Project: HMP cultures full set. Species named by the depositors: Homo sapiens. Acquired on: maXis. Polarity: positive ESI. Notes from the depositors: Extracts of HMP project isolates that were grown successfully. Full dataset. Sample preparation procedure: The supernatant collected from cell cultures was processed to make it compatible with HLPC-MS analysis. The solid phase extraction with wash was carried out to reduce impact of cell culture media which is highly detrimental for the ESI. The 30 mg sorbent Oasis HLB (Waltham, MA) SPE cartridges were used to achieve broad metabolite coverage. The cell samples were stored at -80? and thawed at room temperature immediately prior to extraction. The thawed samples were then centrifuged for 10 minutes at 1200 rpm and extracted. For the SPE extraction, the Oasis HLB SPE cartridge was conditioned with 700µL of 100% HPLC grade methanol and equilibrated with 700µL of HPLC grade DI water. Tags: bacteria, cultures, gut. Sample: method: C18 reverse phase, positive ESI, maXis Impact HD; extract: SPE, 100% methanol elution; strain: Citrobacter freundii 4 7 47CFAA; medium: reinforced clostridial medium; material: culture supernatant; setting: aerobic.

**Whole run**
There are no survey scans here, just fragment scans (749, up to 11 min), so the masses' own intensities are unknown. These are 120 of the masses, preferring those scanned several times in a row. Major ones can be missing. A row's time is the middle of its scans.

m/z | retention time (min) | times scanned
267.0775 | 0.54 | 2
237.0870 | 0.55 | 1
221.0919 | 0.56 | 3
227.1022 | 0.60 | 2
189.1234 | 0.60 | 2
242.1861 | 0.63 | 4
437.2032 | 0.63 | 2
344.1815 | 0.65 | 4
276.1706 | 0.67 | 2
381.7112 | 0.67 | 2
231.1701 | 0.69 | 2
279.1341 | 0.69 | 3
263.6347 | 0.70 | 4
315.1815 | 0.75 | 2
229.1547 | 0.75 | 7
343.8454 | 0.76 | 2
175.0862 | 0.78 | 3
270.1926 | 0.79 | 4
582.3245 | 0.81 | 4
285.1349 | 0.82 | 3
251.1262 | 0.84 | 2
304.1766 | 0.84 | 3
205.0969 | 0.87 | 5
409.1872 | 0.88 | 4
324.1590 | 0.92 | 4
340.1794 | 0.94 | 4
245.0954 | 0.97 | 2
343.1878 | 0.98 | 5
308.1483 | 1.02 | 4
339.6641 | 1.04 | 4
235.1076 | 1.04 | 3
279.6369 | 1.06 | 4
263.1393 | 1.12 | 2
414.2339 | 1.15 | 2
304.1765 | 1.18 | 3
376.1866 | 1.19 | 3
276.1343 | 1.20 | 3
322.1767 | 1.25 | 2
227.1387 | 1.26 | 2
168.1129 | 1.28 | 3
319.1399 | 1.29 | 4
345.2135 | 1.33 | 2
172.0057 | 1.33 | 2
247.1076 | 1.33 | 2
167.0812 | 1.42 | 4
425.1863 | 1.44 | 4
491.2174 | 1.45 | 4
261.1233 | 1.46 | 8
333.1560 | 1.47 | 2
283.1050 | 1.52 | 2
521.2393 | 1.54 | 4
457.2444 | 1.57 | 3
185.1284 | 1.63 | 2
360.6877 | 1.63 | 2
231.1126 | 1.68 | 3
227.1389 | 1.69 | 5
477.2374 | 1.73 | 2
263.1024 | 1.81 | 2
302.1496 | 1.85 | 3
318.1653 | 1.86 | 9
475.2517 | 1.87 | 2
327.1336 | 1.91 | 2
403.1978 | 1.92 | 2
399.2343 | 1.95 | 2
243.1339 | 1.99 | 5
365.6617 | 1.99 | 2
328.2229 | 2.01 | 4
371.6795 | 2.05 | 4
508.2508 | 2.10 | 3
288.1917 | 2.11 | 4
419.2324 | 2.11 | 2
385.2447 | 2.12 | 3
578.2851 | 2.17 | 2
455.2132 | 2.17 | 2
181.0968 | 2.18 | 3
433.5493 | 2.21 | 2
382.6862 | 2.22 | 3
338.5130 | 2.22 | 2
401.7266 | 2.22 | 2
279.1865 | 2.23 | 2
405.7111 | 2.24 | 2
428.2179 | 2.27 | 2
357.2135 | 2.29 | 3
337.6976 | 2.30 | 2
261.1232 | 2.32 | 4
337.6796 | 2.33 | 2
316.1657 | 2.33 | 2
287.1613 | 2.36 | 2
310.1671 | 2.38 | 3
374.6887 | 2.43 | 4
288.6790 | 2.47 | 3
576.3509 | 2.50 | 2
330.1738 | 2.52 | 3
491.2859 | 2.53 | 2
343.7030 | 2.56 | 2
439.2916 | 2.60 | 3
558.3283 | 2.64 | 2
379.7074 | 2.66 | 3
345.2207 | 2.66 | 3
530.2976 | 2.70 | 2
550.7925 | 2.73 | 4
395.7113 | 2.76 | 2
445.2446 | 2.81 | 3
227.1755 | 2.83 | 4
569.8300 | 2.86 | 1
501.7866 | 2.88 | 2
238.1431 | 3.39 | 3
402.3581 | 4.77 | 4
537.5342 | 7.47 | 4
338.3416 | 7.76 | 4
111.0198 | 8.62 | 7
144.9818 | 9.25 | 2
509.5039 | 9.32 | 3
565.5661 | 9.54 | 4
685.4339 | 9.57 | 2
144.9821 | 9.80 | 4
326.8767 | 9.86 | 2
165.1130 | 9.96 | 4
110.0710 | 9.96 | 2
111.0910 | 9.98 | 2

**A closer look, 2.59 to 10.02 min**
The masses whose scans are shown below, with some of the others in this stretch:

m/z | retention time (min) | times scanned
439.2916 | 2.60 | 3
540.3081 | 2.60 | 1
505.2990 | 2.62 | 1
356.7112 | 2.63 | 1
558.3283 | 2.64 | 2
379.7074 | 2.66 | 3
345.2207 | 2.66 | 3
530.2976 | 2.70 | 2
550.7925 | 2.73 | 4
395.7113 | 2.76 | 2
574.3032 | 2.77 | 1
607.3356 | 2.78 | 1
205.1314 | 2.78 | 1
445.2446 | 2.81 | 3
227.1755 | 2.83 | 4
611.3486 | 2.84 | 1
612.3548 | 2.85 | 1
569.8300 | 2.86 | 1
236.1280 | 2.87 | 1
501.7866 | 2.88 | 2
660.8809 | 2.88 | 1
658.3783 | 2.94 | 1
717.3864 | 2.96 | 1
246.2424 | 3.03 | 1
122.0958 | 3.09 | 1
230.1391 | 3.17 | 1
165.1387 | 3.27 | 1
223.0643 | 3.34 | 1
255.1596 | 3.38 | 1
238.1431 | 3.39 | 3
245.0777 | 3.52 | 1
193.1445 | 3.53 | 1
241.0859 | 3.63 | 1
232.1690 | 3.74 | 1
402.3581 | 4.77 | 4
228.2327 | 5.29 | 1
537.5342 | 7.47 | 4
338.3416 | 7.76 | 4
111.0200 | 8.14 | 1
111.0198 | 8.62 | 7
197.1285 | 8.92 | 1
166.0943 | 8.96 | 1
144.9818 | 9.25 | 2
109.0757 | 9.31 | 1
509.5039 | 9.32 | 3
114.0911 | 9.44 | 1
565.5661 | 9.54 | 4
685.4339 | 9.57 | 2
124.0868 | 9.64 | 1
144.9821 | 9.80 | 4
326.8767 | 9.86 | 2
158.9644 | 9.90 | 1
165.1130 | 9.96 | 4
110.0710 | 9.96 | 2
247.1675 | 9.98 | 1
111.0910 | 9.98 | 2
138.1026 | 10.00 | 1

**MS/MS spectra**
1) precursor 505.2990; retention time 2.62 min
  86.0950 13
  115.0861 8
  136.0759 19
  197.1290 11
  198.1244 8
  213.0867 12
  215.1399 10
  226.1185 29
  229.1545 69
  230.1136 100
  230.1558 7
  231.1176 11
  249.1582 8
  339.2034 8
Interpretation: Best ion formula, uncertain: C26H41N4O6+.
Assigned peaks:
86.0950 = C5H12N+
115.0861 = C5H11N2O+
136.0759 = C8H10NO+
197.1290 = C10H17N2O2+
213.0867 = C9H13N2O4+
226.1185 = C10H16N3O3+
229.1545 = C11H21N2O3+
230.1136 = C9H16N3O4+
249.1582 = C14H21N2O2+

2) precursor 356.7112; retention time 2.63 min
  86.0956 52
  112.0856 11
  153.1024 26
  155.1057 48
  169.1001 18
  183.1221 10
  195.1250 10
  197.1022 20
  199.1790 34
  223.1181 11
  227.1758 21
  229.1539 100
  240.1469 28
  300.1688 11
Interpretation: Fragments with one fitting formula: 153.1024 C8H13N2O+, 86.0956 C5H12N+.

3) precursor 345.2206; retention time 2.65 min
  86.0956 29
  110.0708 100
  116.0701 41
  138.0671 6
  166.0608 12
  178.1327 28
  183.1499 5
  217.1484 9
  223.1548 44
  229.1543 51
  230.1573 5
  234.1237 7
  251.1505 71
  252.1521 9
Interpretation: Likely magnesium adduct ion: MgC13H34N2O5Na+.

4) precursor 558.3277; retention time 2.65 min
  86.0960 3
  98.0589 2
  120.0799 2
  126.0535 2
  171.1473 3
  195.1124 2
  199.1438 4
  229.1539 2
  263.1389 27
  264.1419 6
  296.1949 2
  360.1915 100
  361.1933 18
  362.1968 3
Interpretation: Likely CC(C)C(N)C(=O)NC(C(=O)N1CCCC1C(=O)N1CCCC1C(=O)NC(Cc1ccccc1)C(=O)O)C(C)C or a close isomer (C29H43N5O6, [M+H]+). Likely class: Polypeptides.
Assigned peaks:
263.1389 = C14H19N2O3+
360.1915 = C19H26N3O4+

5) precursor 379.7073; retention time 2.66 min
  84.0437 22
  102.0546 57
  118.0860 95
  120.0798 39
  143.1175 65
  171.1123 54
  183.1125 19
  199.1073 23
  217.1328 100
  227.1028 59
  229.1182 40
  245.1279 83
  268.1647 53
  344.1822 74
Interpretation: Fragments with one fitting formula: 118.0860 C5H12NO2+, 102.0546 C4H8NO2+, 84.0437 C4H6NO+.

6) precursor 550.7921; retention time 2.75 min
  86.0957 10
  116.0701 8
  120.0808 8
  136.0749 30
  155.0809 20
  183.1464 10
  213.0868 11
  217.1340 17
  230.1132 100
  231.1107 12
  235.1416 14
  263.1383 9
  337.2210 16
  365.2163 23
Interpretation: Fragments with one fitting formula: 116.0701 C5H10NO2+, 86.0957 C5H12N+.

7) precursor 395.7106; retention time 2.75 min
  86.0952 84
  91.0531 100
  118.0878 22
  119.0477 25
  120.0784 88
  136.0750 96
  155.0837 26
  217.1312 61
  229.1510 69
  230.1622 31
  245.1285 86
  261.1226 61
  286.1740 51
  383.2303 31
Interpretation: Fragments with one fitting formula: 86.0952 C5H12N+.

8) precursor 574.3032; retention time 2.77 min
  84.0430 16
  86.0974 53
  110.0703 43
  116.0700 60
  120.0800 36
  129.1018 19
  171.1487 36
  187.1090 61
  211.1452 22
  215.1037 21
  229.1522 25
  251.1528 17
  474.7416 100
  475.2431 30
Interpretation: Best ion formula, uncertain: C31H44NO9+. This spectrum alone may not be enough to confirm it. Some main peaks are unassigned, so the spectrum may be mixed.

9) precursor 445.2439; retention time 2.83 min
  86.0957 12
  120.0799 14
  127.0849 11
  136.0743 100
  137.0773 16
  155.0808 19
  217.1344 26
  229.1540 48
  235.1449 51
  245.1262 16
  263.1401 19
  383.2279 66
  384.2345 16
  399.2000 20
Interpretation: Losses from the precursor: C2H6O to 399.2000. Fragments with one fitting formula: 86.0957 C5H12N+. Ranked ion formulas (unconfirmed): C23H33N4O5+ 0.10.

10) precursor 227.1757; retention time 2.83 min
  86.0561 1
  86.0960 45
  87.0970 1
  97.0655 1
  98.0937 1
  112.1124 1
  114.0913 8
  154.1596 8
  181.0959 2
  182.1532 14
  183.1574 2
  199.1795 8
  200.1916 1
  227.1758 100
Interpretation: Tentatively Cyclo(L-leucyl-leucyl), CC(C)CC1NC(=O)C(CC(C)C)NC1=O or a related isomer (C12H22N2O2, [M+H]+). Likely class: Carboxylic acids and derivatives.
Assigned peaks:
86.0960 = C5H12N+
114.0913 = C6H12NO+
154.1596 = C10H20N+ (C2H3NO2 lost)
182.1532 = C11H20NO+ (CH3NO lost)
199.1795 = C11H23N2O+ (CO lost)
227.1758 = C12H23N2O2+ precursor

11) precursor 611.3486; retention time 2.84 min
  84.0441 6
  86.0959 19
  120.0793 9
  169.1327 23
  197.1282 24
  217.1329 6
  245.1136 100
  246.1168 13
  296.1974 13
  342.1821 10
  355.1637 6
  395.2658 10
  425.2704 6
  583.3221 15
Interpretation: Fragments with one fitting formula: 86.0959 C5H12N+, 84.0441 C4H6NO+.

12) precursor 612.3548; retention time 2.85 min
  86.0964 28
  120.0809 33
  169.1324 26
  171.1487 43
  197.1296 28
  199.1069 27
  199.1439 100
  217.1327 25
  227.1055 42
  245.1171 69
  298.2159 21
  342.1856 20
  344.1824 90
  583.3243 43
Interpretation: Fragments with one fitting formula: 86.0964 C5H12N+.

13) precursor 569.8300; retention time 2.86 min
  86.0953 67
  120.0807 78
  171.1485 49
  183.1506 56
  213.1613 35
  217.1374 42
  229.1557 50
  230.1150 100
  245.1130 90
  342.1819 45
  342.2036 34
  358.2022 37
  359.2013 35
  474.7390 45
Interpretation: Fragments with one fitting formula: 86.0953 C5H12N+.

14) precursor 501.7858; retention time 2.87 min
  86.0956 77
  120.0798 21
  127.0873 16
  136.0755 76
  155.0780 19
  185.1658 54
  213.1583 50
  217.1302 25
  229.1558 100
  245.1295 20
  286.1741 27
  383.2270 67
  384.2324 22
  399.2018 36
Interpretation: Fragments with one fitting formula: 127.0873 C6H11N2O+, 86.0956 C5H12N+.

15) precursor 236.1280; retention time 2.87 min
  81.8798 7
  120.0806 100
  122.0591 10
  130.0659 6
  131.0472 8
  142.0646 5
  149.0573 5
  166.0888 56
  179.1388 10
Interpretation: Phe-C4:0, CCCC(=O)NC(Cc1ccccc1)C(=O)O or a close isomer (C13H17NO3, [M+H]+). Likely class: Carboxylic acids and derivatives. This scan alone may not settle the call.
Assigned peaks:
122.0591 = C7H8NO+
142.0646 = C10H8N+
Possible structures for C13H17NO3 [M+H]+ (probability):
Phe-C4:0, CCCC(=O)NC(Cc1ccccc1)C(=O)O 0.20
2-(2-methylpropanoylamino)-3-phenylpropanoic acid, CC(C)C(=O)NC(Cc1ccccc1)C(=O)O 0.07
none of these 0.73

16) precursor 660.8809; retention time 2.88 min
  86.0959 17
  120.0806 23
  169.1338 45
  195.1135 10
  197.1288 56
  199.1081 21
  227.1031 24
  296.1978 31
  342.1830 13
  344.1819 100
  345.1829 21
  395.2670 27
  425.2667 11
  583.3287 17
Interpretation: Fragments with one fitting formula: 169.1338 C9H17N2O+, 86.0959 C5H12N+.

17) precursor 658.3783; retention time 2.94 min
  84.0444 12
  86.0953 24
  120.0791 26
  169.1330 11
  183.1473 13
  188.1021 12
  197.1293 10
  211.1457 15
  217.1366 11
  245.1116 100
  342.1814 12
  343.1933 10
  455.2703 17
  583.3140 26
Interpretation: Fragments with one fitting formula: 86.0953 C5H12N+, 84.0444 C4H6NO+.

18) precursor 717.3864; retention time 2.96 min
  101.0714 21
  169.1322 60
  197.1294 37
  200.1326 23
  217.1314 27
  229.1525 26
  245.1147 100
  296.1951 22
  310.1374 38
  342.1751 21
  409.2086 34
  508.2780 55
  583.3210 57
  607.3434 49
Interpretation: Fragments with one fitting formula: 101.0714 C4H9N2O+.

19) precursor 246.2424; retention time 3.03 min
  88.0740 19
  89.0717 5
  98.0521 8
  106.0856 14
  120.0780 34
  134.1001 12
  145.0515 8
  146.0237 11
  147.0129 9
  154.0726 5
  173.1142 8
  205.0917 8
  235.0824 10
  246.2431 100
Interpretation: Best ion formula, uncertain: C14H32NO2+.

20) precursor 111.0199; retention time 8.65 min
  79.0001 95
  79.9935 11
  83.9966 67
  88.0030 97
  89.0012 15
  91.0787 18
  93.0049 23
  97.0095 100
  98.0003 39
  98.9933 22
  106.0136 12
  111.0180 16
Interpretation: Best ion formula, uncertain: C2H8O3P+. This scan alone may not settle the call. Some main peaks are unassigned, so the spectrum may be mixed.

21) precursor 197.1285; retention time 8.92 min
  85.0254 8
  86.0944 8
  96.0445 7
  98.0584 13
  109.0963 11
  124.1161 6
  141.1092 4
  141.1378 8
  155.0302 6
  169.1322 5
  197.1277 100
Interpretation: C10H17N2O2+; most likely C10H16N2O2 as [M+H]+. No structure assigned.

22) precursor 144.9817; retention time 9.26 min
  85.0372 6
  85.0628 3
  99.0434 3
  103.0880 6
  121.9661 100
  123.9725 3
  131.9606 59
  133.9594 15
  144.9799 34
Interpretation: Reads as inorganic or metal-containing ion.

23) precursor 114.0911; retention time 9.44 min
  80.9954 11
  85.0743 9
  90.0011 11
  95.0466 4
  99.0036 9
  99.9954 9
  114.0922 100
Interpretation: The ion is C6H12NO+. This scan alone may not settle the call.

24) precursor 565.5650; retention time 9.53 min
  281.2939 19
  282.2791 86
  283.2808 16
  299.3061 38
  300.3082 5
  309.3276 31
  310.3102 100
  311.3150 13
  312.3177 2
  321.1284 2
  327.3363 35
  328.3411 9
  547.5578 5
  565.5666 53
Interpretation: Likely N-[2-(hexadecanoylamino)ethyl]octadecanamide, CCCCCCCCCCCCCCCCCC(=O)NCCNC(=O)CCCCCCCCCCCCCCC or a close isomer (C36H72N2O2, [M+H]+). Likely class: Fatty Acyls.
Assigned peaks:
281.2939 = C18H37N2+
282.2791 = C18H36NO+
299.3061 = C18H39N2O+
309.3276 = C20H41N2+
310.3102 = C20H40NO+
327.3363 = C20H43N2O+
547.5578 = C36H71N2O+ (H2O lost)
565.5666 = C36H73N2O2+ precursor

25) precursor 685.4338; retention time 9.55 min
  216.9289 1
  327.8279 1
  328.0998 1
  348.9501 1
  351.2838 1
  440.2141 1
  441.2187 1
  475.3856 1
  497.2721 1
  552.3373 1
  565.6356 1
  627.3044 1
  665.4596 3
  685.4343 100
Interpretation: Best ion formula, uncertain: C42H63NaO4P+. This scan alone may not settle the call.

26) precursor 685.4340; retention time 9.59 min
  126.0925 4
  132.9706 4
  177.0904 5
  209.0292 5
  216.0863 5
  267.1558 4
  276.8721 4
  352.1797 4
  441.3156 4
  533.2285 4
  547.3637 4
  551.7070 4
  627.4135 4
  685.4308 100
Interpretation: Best ion formula, uncertain: C42H63NaO4P+. This scan alone may not settle the call.

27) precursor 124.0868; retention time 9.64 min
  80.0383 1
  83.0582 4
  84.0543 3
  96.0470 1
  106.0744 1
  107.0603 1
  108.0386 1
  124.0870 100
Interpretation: The ion is C6H10N3+. This scan alone may not settle the call.

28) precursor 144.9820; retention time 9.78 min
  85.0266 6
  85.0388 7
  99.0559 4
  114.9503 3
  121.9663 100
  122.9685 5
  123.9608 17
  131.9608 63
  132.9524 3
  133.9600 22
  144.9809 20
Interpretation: Reads as inorganic or metal-containing ion.

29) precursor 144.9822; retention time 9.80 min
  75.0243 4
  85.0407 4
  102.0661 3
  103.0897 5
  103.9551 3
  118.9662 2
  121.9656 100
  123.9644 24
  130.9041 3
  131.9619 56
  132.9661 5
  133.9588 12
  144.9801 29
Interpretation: Reads as inorganic or metal-containing ion.

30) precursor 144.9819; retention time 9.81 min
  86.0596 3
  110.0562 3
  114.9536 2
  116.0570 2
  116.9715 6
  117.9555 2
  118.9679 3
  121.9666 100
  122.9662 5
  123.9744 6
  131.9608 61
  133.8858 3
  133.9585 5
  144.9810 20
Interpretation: Reads as inorganic or metal-containing ion.

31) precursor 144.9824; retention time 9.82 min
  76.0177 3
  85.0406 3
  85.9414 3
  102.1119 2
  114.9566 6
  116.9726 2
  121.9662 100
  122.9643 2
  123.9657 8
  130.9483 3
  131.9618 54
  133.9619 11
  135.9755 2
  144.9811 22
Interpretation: Reads as inorganic or metal-containing ion.

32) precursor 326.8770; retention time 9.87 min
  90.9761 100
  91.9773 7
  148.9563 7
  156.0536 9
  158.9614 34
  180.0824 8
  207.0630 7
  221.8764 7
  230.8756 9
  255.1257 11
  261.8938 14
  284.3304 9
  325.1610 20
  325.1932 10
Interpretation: Likely salt cluster ion: C2H4O4Cl2F3Na3K+. This scan alone may not settle the call.

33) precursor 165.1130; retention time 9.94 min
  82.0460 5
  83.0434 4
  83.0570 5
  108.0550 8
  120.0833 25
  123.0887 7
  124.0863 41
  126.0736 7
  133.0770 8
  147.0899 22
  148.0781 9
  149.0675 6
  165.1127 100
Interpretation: Best ion formula, uncertain: C8H13N4+. This scan alone may not settle the call.

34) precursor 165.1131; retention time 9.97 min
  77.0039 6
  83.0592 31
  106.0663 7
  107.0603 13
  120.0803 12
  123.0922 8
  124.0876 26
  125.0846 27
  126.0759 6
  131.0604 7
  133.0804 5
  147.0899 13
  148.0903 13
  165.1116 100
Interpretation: Best ion formula, uncertain: C8H13N4+.

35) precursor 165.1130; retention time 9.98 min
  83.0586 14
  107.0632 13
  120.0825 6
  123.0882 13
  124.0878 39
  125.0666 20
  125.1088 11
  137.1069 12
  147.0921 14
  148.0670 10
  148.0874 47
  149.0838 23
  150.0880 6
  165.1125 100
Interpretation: Best ion formula, uncertain: C8H13N4+.

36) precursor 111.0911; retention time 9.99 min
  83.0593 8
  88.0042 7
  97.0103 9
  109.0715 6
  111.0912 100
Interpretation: Best ion formula, uncertain: C6H11N2+. This scan alone may not settle the call.

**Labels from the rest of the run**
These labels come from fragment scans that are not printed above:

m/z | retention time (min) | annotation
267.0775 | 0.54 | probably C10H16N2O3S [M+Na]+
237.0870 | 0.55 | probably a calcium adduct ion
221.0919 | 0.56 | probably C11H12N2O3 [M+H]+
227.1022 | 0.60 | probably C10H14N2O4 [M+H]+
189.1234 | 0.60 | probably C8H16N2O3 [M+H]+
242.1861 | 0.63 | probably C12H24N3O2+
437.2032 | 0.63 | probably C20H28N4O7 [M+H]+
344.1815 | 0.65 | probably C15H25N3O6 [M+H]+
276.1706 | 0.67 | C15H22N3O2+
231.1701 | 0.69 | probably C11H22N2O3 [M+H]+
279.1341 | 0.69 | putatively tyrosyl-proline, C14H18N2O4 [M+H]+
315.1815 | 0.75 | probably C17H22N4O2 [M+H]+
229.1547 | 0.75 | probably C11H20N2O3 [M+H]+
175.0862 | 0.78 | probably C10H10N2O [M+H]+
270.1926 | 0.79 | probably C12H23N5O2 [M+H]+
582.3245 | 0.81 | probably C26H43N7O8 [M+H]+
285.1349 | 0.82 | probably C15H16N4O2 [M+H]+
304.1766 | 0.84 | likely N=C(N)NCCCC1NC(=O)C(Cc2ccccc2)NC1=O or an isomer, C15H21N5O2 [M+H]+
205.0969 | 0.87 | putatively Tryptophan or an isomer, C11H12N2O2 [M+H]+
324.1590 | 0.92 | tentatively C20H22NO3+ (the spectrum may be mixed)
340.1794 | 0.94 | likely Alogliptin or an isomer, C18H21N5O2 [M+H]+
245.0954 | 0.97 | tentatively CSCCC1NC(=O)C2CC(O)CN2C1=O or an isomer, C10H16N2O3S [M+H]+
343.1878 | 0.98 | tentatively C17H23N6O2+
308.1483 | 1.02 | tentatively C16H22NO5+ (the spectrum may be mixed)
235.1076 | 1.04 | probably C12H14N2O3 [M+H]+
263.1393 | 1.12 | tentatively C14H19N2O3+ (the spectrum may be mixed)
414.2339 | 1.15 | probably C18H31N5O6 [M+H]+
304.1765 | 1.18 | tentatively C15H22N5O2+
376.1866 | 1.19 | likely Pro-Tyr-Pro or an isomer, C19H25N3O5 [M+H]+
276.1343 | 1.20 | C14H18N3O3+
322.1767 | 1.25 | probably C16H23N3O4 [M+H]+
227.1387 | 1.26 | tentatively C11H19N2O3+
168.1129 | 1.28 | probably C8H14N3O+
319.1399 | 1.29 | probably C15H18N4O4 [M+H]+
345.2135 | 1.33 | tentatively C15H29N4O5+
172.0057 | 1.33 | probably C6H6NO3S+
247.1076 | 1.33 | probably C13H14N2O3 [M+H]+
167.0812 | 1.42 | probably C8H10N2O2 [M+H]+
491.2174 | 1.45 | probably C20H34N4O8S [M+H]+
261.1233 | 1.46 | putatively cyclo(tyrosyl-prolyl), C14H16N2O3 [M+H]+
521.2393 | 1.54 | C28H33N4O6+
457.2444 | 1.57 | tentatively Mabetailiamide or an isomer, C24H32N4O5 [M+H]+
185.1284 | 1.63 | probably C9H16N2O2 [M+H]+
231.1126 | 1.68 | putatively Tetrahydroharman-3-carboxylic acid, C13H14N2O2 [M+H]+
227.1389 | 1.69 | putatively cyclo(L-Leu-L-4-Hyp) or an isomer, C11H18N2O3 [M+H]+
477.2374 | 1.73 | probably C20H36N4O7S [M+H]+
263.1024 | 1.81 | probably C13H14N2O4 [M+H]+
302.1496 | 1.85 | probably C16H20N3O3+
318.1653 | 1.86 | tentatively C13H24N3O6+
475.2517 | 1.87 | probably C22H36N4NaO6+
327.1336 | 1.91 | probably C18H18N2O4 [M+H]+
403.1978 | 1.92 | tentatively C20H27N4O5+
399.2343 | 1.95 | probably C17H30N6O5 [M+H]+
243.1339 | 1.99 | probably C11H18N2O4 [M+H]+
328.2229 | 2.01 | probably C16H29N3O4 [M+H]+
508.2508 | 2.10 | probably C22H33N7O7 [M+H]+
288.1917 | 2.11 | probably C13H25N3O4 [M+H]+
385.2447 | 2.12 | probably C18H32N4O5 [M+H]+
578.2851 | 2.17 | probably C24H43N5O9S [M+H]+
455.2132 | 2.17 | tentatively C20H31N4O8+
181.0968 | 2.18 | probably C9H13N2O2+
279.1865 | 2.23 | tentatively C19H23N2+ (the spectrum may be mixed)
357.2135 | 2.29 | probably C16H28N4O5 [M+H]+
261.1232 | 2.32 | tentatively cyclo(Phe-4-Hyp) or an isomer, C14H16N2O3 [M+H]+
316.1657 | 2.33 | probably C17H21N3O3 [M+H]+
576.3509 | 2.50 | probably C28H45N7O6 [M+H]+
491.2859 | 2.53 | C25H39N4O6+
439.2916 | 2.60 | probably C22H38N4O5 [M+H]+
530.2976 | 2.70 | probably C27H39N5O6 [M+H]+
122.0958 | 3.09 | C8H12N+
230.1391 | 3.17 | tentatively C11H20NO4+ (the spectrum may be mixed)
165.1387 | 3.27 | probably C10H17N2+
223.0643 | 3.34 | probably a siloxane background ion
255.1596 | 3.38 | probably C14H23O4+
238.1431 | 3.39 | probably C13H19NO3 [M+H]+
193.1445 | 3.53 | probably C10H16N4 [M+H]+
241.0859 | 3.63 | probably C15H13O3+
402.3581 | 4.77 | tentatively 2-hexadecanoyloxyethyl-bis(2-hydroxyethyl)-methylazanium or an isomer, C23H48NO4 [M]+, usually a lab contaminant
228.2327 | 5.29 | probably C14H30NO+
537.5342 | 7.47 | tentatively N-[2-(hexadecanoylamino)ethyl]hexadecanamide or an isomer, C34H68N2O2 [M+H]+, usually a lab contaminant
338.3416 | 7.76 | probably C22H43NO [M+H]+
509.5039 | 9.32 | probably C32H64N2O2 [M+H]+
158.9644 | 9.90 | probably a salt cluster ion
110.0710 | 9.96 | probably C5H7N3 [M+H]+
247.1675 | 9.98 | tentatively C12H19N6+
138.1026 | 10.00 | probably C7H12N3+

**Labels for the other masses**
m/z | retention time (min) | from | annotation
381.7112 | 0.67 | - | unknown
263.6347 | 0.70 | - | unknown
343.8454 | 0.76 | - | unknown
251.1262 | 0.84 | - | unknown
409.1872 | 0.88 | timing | probably [2M+H]+ of the molecule that gives 205.0969 (putatively Tryptophan or an isomer)
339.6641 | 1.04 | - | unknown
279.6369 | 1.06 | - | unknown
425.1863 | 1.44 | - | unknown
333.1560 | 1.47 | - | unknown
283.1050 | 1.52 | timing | probably [M+Na]+ of the molecule that gives 261.1233 (putatively cyclo(tyrosyl-prolyl))
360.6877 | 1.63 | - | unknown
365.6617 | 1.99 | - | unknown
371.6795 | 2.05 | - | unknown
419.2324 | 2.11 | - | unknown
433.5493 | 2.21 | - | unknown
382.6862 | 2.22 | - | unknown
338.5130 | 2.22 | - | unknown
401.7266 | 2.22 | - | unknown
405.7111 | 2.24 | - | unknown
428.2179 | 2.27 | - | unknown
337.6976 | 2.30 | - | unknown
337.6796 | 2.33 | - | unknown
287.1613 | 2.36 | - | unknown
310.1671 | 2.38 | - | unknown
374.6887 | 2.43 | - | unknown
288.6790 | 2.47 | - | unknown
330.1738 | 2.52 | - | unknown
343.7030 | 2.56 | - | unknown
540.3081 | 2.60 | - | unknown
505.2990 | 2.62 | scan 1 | tentatively C26H41N4O6+
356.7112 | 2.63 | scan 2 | unknown
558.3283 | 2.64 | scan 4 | likely CC(C)C(N)C(=O)NC(C(=O)N1CCCC1C(=O)N1CCCC1C(=O)NC(Cc1ccccc1)C(=O)O)C(C)C or an isomer, C29H43N5O6 [M+H]+
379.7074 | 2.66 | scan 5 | unknown
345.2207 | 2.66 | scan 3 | probably a magnesium adduct ion
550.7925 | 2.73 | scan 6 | unknown
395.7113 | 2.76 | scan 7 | unknown
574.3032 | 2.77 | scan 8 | tentatively C31H44NO9+ (the spectrum may be mixed)
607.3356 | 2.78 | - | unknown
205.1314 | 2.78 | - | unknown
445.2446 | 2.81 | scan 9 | unknown
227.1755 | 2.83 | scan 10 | tentatively Cyclo(L-leucyl-leucyl) or an isomer, C12H22N2O2 [M+H]+
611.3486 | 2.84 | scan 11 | unknown
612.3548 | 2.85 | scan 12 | unknown
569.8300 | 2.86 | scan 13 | unknown
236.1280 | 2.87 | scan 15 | likely Phe-C4:0 or an isomer, C13H17NO3 [M+H]+
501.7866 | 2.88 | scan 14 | unknown
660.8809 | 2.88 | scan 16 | unknown
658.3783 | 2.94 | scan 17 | unknown
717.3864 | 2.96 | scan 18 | unknown
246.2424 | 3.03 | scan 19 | tentatively C14H32NO2+
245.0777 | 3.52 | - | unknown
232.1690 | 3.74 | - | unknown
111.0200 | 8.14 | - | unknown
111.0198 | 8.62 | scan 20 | tentatively C2H8O3P+ (the spectrum may be mixed)
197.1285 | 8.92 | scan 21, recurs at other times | probably C10H16N2O2 [M+H]+ (perhaps background, or a peak's tail)
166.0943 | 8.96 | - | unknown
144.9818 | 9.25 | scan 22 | probably an inorganic or metal-containing ion
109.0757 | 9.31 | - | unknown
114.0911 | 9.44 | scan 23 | probably C6H12NO+
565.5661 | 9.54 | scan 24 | likely N-[2-(hexadecanoylamino)ethyl]octadecanamide or an isomer, C36H72N2O2 [M+H]+, usually a lab contaminant
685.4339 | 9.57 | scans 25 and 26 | tentatively C42H63NaO4P+
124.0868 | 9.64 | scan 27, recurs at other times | probably C6H10N3+ (perhaps background, or a peak's tail)
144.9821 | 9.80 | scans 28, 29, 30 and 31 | probably an inorganic or metal-containing ion
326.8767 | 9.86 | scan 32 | probably a salt cluster ion
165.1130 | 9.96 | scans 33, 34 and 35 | tentatively C8H13N4+
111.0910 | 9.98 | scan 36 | tentatively C6H11N2+

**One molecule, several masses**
- At 0.87 min, 2 masses probably come from one molecule, putatively Tryptophan or an isomer (C11H12N2O2): 205.0969 [M+H]+ and 409.1872 [2M+H]+.
- At 1.46 min, 2 masses probably come from one molecule, putatively cyclo(tyrosyl-prolyl) (C14H16N2O3): 261.1233 [M+H]+ and 283.1050 [M+Na]+.